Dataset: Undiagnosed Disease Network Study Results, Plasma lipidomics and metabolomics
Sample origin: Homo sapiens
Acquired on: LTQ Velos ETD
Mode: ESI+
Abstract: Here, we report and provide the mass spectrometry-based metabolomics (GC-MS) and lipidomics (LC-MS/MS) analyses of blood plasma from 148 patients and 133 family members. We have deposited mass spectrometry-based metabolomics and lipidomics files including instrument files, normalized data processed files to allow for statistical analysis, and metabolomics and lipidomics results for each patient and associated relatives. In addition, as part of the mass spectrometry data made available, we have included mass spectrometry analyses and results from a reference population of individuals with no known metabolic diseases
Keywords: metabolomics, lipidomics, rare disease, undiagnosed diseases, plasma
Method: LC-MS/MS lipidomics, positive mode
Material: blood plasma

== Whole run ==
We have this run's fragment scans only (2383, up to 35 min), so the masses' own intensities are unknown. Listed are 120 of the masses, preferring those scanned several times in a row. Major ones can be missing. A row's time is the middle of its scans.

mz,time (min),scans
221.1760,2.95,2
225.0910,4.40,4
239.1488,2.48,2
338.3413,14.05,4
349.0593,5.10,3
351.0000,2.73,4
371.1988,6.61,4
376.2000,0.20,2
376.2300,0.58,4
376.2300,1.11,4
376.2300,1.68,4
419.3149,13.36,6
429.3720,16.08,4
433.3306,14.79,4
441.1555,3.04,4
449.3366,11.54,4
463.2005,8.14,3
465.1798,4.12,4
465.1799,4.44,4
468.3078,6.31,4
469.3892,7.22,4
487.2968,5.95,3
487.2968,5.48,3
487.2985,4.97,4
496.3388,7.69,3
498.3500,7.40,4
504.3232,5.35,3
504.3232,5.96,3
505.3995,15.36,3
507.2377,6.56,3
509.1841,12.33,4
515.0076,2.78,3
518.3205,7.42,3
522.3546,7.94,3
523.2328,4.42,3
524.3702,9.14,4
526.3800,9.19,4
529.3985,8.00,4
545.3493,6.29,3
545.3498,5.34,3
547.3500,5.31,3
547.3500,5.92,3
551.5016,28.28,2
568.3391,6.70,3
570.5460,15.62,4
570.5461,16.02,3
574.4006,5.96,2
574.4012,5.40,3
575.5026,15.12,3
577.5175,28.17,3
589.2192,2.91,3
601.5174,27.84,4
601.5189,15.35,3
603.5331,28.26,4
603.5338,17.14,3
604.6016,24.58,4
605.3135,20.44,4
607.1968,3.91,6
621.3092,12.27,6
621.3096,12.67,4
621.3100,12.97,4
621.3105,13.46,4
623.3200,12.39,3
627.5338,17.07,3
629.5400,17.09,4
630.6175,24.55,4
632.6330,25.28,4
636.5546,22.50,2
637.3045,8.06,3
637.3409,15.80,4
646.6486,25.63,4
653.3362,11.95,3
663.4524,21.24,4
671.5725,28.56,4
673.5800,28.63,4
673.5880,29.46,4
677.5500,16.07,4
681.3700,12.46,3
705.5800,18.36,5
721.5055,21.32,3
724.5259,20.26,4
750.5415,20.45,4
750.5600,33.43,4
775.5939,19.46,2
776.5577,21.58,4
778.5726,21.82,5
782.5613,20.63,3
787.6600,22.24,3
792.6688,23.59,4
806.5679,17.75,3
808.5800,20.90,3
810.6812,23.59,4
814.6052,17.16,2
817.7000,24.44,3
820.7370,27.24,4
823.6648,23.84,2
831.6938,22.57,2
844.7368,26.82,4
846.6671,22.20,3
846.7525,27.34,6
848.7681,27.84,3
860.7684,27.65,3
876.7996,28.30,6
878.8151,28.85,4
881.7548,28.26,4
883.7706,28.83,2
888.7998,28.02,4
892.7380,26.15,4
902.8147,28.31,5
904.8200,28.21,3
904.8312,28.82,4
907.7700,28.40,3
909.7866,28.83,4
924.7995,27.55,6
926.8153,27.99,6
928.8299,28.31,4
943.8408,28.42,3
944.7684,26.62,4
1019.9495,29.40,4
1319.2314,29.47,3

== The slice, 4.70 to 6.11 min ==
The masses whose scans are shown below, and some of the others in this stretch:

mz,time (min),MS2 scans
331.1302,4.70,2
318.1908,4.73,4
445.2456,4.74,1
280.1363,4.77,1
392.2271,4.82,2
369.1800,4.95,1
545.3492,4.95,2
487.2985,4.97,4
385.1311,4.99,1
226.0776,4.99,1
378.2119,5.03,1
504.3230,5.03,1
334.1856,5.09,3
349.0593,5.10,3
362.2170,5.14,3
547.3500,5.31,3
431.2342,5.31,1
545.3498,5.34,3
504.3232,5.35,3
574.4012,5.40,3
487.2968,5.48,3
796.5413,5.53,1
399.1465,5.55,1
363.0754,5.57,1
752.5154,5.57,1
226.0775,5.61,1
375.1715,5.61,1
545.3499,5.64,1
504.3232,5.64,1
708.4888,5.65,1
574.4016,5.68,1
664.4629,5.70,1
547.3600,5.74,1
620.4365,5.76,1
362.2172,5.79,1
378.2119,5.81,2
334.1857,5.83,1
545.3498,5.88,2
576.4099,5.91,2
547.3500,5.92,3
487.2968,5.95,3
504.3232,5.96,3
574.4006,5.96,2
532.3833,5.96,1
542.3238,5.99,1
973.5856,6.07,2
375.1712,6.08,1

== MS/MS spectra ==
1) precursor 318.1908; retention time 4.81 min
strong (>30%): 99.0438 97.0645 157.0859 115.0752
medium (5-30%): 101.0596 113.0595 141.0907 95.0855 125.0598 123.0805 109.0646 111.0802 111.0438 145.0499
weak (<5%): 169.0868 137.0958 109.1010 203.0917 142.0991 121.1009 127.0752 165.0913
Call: Ion C15H28NO6+, likely [M+NH4]+ of C15H24O6; structure open. Confidence 0.87.
Chance of each structure for C15H24O6 [M+NH4]+: CC=COC1C(C2COC(C)(C)O2)OC2OC(C)(C)OC21 11% | something else 89%
Assigned peaks: m/z 95.0855 C7H11+ | m/z 97.0645 C6H9O+ | m/z 99.0438 C5H7O2+ | m/z 101.0596 C5H9O2+ | m/z 109.0646 C7H9O+ | m/z 109.1010 C8H13+ | m/z 111.0438 C6H7O2+ | m/z 111.0802 C7H11O+ | m/z 113.0595 C6H9O2+ | m/z 115.0752 C6H11O2+ | m/z 123.0805 C8H11O+ loss of C7H17NO5 | m/z 125.0598 C7H9O2+ loss of C8H19NO4 | m/z 137.0958 C9H13O+ loss of C6H15NO5 | m/z 141.0907 C8H13O2+ loss of C7H15NO4 | m/z 145.0499 C6H9O4+ loss of C9H19NO2 | m/z 157.0859 C8H13O3+ loss of C7H15NO3 | m/z 169.0868 C9H13O3+ loss of C6H15NO3

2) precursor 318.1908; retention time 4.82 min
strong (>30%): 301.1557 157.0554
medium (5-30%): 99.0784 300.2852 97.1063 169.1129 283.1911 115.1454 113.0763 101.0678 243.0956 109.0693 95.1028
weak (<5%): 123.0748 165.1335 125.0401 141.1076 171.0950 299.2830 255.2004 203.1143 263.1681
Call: Ion formula C15H28NO6+; adduct and structure open. This scan alone may not settle the call. Much of the strong signal is not assigned to this ion.

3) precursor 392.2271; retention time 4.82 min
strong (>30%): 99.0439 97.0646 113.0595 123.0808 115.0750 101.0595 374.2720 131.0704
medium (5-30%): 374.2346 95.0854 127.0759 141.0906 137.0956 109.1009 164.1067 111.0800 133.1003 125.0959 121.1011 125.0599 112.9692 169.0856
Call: Ion formula probably C18H34NO8+. Confidence 0.64.
Assigned peaks: m/z 95.0854 C7H11+ | m/z 97.0646 C6H9O+ | m/z 99.0439 C5H7O2+ | m/z 101.0595 C5H9O2+ | m/z 109.1009 C8H13+ | m/z 111.0800 C7H11O+ | m/z 113.0595 C6H9O2+ | m/z 115.0750 C6H11O2+ | m/z 121.1011 C9H13+ | m/z 123.0808 C8H11O+ | m/z 125.0599 C7H9O2+ | m/z 125.0959 C8H13O+ | m/z 127.0759 C7H11O2+ | m/z 131.0704 C6H11O3+ | m/z 133.1003 C10H13+ | m/z 137.0956 C9H13O+ | m/z 141.0906 C8H13O2+ | m/z 164.1067 C10H14NO+ | m/z 169.0856 C9H13O3+

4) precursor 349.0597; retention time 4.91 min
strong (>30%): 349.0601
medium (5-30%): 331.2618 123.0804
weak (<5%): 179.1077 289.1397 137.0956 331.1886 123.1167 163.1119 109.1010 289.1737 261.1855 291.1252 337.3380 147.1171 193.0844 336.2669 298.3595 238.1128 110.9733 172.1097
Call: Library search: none. No formula scored well. Fragments with one fitting formula: 163.1119 C11H15O+, 147.1171 C11H15+, 123.1167 C9H15+, 123.0804 C8H11O+, 109.1010 C8H13+.

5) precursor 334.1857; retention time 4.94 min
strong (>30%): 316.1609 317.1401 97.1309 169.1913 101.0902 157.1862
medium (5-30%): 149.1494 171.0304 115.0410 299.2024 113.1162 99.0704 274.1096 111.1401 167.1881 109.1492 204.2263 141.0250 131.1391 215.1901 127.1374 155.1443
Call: Ion formula C15H28NO7+; adduct and structure open. This scan alone may not settle the call. Much of the strong signal is not assigned to this ion.

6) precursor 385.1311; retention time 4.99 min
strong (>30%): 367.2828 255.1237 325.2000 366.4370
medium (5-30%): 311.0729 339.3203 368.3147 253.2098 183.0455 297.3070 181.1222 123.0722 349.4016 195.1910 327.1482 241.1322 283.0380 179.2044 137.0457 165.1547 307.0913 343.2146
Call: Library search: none. No formula scored well. Fragments with one fitting formula: 137.0457 C5H5N4O+.

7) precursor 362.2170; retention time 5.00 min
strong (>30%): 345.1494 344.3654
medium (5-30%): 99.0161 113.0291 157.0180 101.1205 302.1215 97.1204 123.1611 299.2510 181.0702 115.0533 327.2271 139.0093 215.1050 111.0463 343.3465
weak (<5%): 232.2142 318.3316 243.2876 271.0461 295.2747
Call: Ion formula C17H32NO7+; adduct and structure open. This scan alone may not settle the call. Much of the strong signal is not assigned to this ion.

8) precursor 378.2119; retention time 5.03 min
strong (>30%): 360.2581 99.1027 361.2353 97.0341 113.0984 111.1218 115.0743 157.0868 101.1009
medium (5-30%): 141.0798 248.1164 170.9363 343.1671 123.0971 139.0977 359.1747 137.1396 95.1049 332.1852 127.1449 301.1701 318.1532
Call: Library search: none. No formula scored well. Fragments with one fitting formula: 139.0977 C6H11N4+.

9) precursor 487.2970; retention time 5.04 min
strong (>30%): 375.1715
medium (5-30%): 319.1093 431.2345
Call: Tentatively CC(C)(C)c1cc2c(c(C(C)(C)C)c1)OP(=O)(O)Oc1c(cc(C(C)(C)C)cc1C(C)(C)C)C2 (C29H43O4P, [M+H]+). Confidence 0.54. Class: Organic phosphoric acids and derivatives.
Chance of each structure for C29H43O4P [M+H]+: CC(C)(C)c1cc2c(c(C(C)(C)C)c1)OP(=O)(O)Oc1c(cc(C(C)(C)C)cc1C(C)(C)C)C2 54% | CC(C)(C)c1ccc2c(C(C)(C)C)c1Cc1c(C(C)(C)C)ccc(c1C(C)(C)C)OP(=O)(O)O2 4% | COP1(=O)Oc2c(cc(C(C)(C)C)cc2C(C)(C)C)-c2cc(C(C)(C)C)cc(C(C)(C)C)c2O1 4% | CC(C)(C)c1cc2c(c(C(C)(C)C)c1)Cc1c(cc(C(C)(C)C)cc1C(C)(C)C)OP(=O)(O)O2 4% | something else 34%
Assigned peaks: m/z 319.1093 C17H20O4P+ loss of C12H24 | m/z 375.1715 C21H28O4P+ loss of C8H16 | m/z 431.2345 C25H36O4P+ loss of C4H8

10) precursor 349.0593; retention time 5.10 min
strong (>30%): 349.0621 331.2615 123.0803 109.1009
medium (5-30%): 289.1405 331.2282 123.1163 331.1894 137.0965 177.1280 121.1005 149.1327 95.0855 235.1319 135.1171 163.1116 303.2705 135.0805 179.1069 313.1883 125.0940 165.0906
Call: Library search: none. No formula scored well. Fragments with one fitting formula: 163.1116 C11H15O+, 137.0965 C9H13O+, 135.1171 C10H15+, 135.0805 C9H11O+, 123.1163 C9H15+, 123.0803 C8H11O+, 121.1005 C9H13+, 109.1009 C8H13+, 95.0855 C7H11+.

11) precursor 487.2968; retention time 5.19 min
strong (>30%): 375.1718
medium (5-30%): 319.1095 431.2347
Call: Tentatively CC(C)(C)c1cc2c(c(C(C)(C)C)c1)OP(=O)(O)Oc1c(cc(C(C)(C)C)cc1C(C)(C)C)C2 (C29H43O4P, [M+H]+). Confidence 0.54. Class: Organic phosphoric acids and derivatives.
Chance of each structure for C29H43O4P [M+H]+: CC(C)(C)c1cc2c(c(C(C)(C)C)c1)OP(=O)(O)Oc1c(cc(C(C)(C)C)cc1C(C)(C)C)C2 54% | CC(C)(C)c1ccc2c(C(C)(C)C)c1Cc1c(C(C)(C)C)ccc(c1C(C)(C)C)OP(=O)(O)O2 4% | COP1(=O)Oc2c(cc(C(C)(C)C)cc2C(C)(C)C)-c2cc(C(C)(C)C)cc(C(C)(C)C)c2O1 4% | CC(C)(C)c1cc2c(c(C(C)(C)C)c1)Cc1c(cc(C(C)(C)C)cc1C(C)(C)C)OP(=O)(O)O2 4% | something else 34%
Assigned peaks: m/z 319.1095 C17H20O4P+ loss of C12H24 | m/z 375.1718 C21H28O4P+ loss of C8H16 | m/z 431.2347 C25H36O4P+ loss of C4H8

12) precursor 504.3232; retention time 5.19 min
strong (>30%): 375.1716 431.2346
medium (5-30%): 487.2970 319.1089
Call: Ion formula probably C29H47NO4P+. Confidence 0.59.
Chance of each structure for C29H43O4P [M+NH4]+: CC(C)(C)c1cc2c(c(C(C)(C)C)c1)OP(=O)(O)Oc1c(cc(C(C)(C)C)cc1C(C)(C)C)C2 47% | something else 53%
Assigned peaks: m/z 319.1089 C17H20O4P+ loss of C12H27N | m/z 375.1716 C21H28O4P+ loss of C8H19N | m/z 431.2346 C25H36O4P+ loss of C4H11N | m/z 487.2970 C29H44O4P+ loss of NH3

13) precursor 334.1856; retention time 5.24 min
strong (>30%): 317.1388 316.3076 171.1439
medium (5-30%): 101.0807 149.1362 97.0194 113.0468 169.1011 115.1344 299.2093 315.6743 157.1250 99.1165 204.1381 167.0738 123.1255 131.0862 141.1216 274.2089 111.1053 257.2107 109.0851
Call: Ion formula C15H28NO7+; adduct and structure open. This scan alone may not settle the call. Much of the strong signal is not assigned to this ion.

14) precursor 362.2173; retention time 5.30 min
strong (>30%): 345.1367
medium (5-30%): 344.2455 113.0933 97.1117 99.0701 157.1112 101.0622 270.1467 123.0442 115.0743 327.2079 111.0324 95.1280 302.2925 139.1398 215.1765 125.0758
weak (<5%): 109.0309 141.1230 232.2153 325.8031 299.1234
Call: Ion formula C17H32NO7+; adduct and structure open. This scan alone may not settle the call. Much of the strong signal is not assigned to this ion.

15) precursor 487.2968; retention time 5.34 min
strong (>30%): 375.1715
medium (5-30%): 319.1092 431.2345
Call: Tentatively CC(C)(C)c1cc2c(c(C(C)(C)C)c1)OP(=O)(O)Oc1c(cc(C(C)(C)C)cc1C(C)(C)C)C2 (C29H43O4P, [M+H]+). Confidence 0.54. Class: Organic phosphoric acids and derivatives.
Chance of each structure for C29H43O4P [M+H]+: CC(C)(C)c1cc2c(c(C(C)(C)C)c1)OP(=O)(O)Oc1c(cc(C(C)(C)C)cc1C(C)(C)C)C2 54% | CC(C)(C)c1ccc2c(C(C)(C)C)c1Cc1c(C(C)(C)C)ccc(c1C(C)(C)C)OP(=O)(O)O2 4% | COP1(=O)Oc2c(cc(C(C)(C)C)cc2C(C)(C)C)-c2cc(C(C)(C)C)cc(C(C)(C)C)c2O1 4% | CC(C)(C)c1cc2c(c(C(C)(C)C)c1)Cc1c(cc(C(C)(C)C)cc1C(C)(C)C)OP(=O)(O)O2 4% | something else 34%
Assigned peaks: m/z 319.1092 C17H20O4P+ loss of C12H24 | m/z 375.1715 C21H28O4P+ loss of C8H16 | m/z 431.2345 C25H36O4P+ loss of C4H8

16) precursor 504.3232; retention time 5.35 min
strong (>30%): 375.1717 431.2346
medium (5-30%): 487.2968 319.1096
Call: Ion formula probably C29H47NO4P+. Confidence 0.59.
Chance of each structure for C29H43O4P [M+NH4]+: CC(C)(C)c1cc2c(c(C(C)(C)C)c1)OP(=O)(O)Oc1c(cc(C(C)(C)C)cc1C(C)(C)C)C2 47% | something else 53%
Assigned peaks: m/z 319.1096 C17H20O4P+ loss of C12H27N | m/z 375.1717 C21H28O4P+ loss of C8H19N | m/z 431.2346 C25H36O4P+ loss of C4H11N | m/z 487.2968 C29H44O4P+ loss of NH3

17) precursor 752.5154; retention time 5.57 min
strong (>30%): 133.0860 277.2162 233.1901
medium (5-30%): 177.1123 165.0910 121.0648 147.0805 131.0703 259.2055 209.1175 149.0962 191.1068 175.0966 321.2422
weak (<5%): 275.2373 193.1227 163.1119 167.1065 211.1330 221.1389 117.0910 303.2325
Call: [M+NH4]+ of C38H70O13; a weak lead is CC(C)(C)CC(C)(C)c1ccc(OCCOCCOCCOCCOCCOCCOCCOCCOCCOCCOCCOCCO)cc1 or something close to it. Confidence 0.51.
Chance of each structure for C38H70O13 [M+NH4]+: CC(C)(C)CC(C)(C)c1ccc(OCCOCCOCCOCCOCCOCCOCCOCCOCCOCCOCCOCCO)cc1 42% | CCCCCCCCc1ccc(OCCOCCOCCOCCOCCOCCOCCOCCOCCOCCOCCOCCO)cc1 17% | something else 41%
Assigned peaks: m/z 121.0648 C8H9O+ | m/z 131.0703 C6H11O3+ | m/z 133.0860 C6H13O3+ | m/z 147.0805 C10H11O+ | m/z 149.0962 C10H13O+ | m/z 163.1119 C11H15O+ | m/z 165.0910 C10H13O2+ | m/z 175.0966 C8H15O4+ | m/z 177.1123 C8H17O4+ | m/z 191.1068 C12H15O2+ | m/z 193.1227 C12H17O2+ | m/z 209.1175 C12H17O3+ | m/z 233.1901 C16H25O+ | m/z 259.2055 C18H27O+ | m/z 275.2373 C19H31O+ | m/z 277.2162 C18H29O2+ | m/z 321.2422 C20H33O3+

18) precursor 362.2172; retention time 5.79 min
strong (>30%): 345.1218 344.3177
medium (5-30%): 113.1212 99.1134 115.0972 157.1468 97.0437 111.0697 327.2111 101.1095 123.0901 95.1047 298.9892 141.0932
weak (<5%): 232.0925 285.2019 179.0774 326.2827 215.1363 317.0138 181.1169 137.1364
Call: Ion formula C17H32NO7+; adduct and structure open. This scan alone may not settle the call. Much of the strong signal is not assigned to this ion.

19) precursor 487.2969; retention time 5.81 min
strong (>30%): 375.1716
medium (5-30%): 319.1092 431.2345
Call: Tentatively CC(C)(C)c1cc2c(c(C(C)(C)C)c1)OP(=O)(O)Oc1c(cc(C(C)(C)C)cc1C(C)(C)C)C2 (C29H43O4P, [M+H]+). Confidence 0.54. Class: Organic phosphoric acids and derivatives.
Chance of each structure for C29H43O4P [M+H]+: CC(C)(C)c1cc2c(c(C(C)(C)C)c1)OP(=O)(O)Oc1c(cc(C(C)(C)C)cc1C(C)(C)C)C2 54% | CC(C)(C)c1ccc2c(C(C)(C)C)c1Cc1c(C(C)(C)C)ccc(c1C(C)(C)C)OP(=O)(O)O2 4% | COP1(=O)Oc2c(cc(C(C)(C)C)cc2C(C)(C)C)-c2cc(C(C)(C)C)cc(C(C)(C)C)c2O1 4% | CC(C)(C)c1cc2c(c(C(C)(C)C)c1)Cc1c(cc(C(C)(C)C)cc1C(C)(C)C)OP(=O)(O)O2 4% | something else 34%
Assigned peaks: m/z 319.1092 C17H20O4P+ loss of C12H24 | m/z 375.1716 C21H28O4P+ loss of C8H16 | m/z 431.2345 C25H36O4P+ loss of C4H8

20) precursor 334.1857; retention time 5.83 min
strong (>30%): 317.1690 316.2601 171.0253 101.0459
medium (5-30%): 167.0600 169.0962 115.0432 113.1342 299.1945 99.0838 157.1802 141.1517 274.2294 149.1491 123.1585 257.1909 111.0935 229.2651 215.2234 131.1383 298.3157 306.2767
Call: Ion formula C15H28NO7+; adduct and structure open. This scan alone may not settle the call. Much of the strong signal is not assigned to this ion.

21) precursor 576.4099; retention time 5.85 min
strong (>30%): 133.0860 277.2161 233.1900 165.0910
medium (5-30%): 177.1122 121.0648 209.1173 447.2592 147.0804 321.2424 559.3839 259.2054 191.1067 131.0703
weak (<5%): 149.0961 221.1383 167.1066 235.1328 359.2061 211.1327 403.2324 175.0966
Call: Tentatively Anapoe-X-114, CC(C)(C)CC(C)(C)c1ccc(OCCOCCOCCOCCOCCOCCOCCOCCO)cc1 (C30H54O9, [M+NH4]+). Confidence 0.61. Class: Benzene and substituted derivatives.
Chance of each structure for C30H54O9 [M+NH4]+: Anapoe-X-114, CC(C)(C)CC(C)(C)c1ccc(OCCOCCOCCOCCOCCOCCOCCOCCO)cc1 61% | something else 39%
Assigned peaks: m/z 121.0648 C8H9O+ | m/z 131.0703 C6H11O3+ | m/z 133.0860 C6H13O3+ | m/z 147.0804 C10H11O+ | m/z 149.0961 C10H13O+ | m/z 165.0910 C10H13O2+ | m/z 167.1066 C10H15O2+ | m/z 177.1122 C8H17O4+ | m/z 191.1067 C12H15O2+ | m/z 209.1173 C12H17O3+ | m/z 221.1383 C10H21O5+ | m/z 233.1900 C16H25O+ | m/z 259.2054 C18H27O+ | m/z 277.2161 C18H29O2+ | m/z 447.2592 C22H39O9+ loss of C8H19N | m/z 559.3839 C30H55O9+ loss of NH3

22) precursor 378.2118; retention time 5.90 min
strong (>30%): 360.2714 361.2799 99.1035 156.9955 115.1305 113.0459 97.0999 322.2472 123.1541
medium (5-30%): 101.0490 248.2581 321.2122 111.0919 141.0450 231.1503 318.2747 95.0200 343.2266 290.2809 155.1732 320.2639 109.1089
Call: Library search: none. No formula scored well. Fragments with one fitting formula: 141.0450 C9H5N2+, 111.0919 C6H11N2+.

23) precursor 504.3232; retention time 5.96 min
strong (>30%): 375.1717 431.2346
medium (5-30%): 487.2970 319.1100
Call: Comes out with scan 19, and the two masses fit one molecule, C29H43O4P, as [M+H]+ there and [M+NH4]+ here. So this ion is probably C29H47NO4P+.
Chance of each structure for C29H43O4P [M+NH4]+: CC(C)(C)c1cc2c(c(C(C)(C)C)c1)OP(=O)(O)Oc1c(cc(C(C)(C)C)cc1C(C)(C)C)C2 47% | something else 53%
Assigned peaks: m/z 319.1100 C17H20O4P+ loss of C12H27N | m/z 375.1717 C21H28O4P+ loss of C8H19N | m/z 431.2346 C25H36O4P+ loss of C4H11N | m/z 487.2970 C29H44O4P+ loss of NH3

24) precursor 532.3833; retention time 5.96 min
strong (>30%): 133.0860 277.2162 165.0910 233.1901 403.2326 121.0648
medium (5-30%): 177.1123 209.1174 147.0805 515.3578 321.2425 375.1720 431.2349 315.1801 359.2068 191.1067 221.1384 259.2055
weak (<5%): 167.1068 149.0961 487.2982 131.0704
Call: [M+NH4]+ of C28H50O8, probably CC(C)(C)CC(C)(C)c1ccc(OCCOCCOCCOCCOCCOCCOCCO)cc1. Confidence 0.73. Class: Benzene and substituted derivatives.
Chance of each structure for C28H50O8 [M+NH4]+: CC(C)(C)CC(C)(C)c1ccc(OCCOCCOCCOCCOCCOCCOCCO)cc1 73% | something else 27%
Assigned peaks: m/z 121.0648 C8H9O+ | m/z 147.0805 C10H11O+ | m/z 165.0910 C10H13O2+ | m/z 191.1067 C12H15O2+ | m/z 209.1174 C12H17O3+ | m/z 233.1901 C16H25O+ (*CCOc1ccc(C(C)(C)CC(C)(C)C)cc1) | m/z 259.2055 C18H27O+ | m/z 277.2162 C18H29O2+ (*CCOCCOc1ccc(C(C)(C)CC(C)(C)C)cc1) | m/z 315.1801 C16H27O6+ | m/z 359.2068 C18H31O7+ loss of C10H23NO | m/z 403.2326 C20H35O8+ (*c1ccc(OCCOCCOCCOCCOCCOCCOCCO)cc1) | m/z 515.3578 C28H51O8+ loss of NH3

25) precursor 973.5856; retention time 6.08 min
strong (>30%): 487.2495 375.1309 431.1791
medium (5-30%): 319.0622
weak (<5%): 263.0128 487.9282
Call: Ion formula probably C58H87O8P2+. This scan alone may not settle the call. Confidence 0.82.
Assigned peaks: m/z 431.1791 C34H23+ | m/z 487.2495 C31H35O5+

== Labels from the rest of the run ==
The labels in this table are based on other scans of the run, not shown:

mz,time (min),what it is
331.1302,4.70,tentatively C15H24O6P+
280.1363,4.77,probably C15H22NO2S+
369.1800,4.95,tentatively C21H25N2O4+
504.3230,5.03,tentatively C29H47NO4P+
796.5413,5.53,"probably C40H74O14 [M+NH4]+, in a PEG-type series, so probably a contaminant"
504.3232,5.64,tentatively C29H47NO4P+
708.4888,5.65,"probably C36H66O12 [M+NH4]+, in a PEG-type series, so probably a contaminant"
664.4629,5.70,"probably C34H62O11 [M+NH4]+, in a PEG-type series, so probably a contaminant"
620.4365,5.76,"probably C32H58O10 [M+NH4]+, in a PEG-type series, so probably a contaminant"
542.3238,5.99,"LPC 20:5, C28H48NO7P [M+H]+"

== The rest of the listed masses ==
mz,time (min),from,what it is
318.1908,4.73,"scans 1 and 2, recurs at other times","probably C15H24O6 [M+NH4]+ (perhaps background, or a peak's tail)"
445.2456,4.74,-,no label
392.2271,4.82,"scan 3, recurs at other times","tentatively C18H34NO8+ (perhaps background, or a peak's tail)"
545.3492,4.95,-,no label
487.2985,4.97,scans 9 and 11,"tentatively CC(C)(C)c1cc2c(c(C(C)(C)C)c1)OP(=O)(O)Oc1c(cc(C(C)(C)C)cc1C(C)(C)C)C2, C29H43O4P [M+H]+, usually a lab contaminant"
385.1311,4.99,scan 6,no label
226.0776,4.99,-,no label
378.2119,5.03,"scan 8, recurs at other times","no label (perhaps background, or a peak's tail)"
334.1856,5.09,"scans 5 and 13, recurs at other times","probably C15H28NO7+ (the spectrum may be mixed) (perhaps background, or a peak's tail)"
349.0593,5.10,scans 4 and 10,no label
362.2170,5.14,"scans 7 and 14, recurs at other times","probably C17H32NO7+ (the spectrum may be mixed) (perhaps background, or a peak's tail)"
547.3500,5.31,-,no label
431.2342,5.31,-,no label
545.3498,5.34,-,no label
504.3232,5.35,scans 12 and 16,tentatively C29H47NO4P+
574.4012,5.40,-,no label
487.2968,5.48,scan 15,"tentatively CC(C)(C)c1cc2c(c(C(C)(C)C)c1)OP(=O)(O)Oc1c(cc(C(C)(C)C)cc1C(C)(C)C)C2, C29H43O4P [M+H]+, usually a lab contaminant"
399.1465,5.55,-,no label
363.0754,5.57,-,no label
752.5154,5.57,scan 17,"tentatively CC(C)(C)CC(C)(C)c1ccc(OCCOCCOCCOCCOCCOCCOCCOCCOCCOCCOCCOCCO)cc1 or an isomer, C38H70O13 [M+NH4]+, usually a lab contaminant"
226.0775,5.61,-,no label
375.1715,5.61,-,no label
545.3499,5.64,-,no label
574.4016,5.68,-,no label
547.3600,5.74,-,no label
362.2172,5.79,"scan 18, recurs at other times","probably C17H32NO7+ (the spectrum may be mixed) (perhaps background, or a peak's tail)"
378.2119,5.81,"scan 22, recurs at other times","no label (perhaps background, or a peak's tail)"
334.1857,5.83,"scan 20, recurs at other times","probably C15H28NO7+ (the spectrum may be mixed) (perhaps background, or a peak's tail)"
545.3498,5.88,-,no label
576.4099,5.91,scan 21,"tentatively Anapoe-X-114, C30H54O9 [M+NH4]+, usually a lab contaminant"
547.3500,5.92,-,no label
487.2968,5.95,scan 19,"tentatively CC(C)(C)c1cc2c(c(C(C)(C)C)c1)OP(=O)(O)Oc1c(cc(C(C)(C)C)cc1C(C)(C)C)C2, C29H43O4P [M+H]+, usually a lab contaminant"
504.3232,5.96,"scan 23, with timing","probably [M+NH4]+ of the molecule that gives 487.2968 (C29H43O4P), usually a lab contaminant"
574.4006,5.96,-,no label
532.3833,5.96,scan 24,"likely CC(C)(C)CC(C)(C)c1ccc(OCCOCCOCCOCCOCCOCCOCCO)cc1, C28H50O8 [M+NH4]+, usually a lab contaminant"
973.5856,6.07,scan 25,tentatively C58H87O8P2+
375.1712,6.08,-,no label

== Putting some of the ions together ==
- At 5.95 min, 2 masses probably come from one molecule, tentatively CC(C)(C)c1cc2c(c(C(C)(C)C)c1)OP(=O)(O)Oc1c(cc(C(C)(C)C)cc1C(C)(C)C)C2 (C29H43O4P), usually a lab contaminant: 487.2968 [M+H]+ and 504.3232 [M+NH4]+.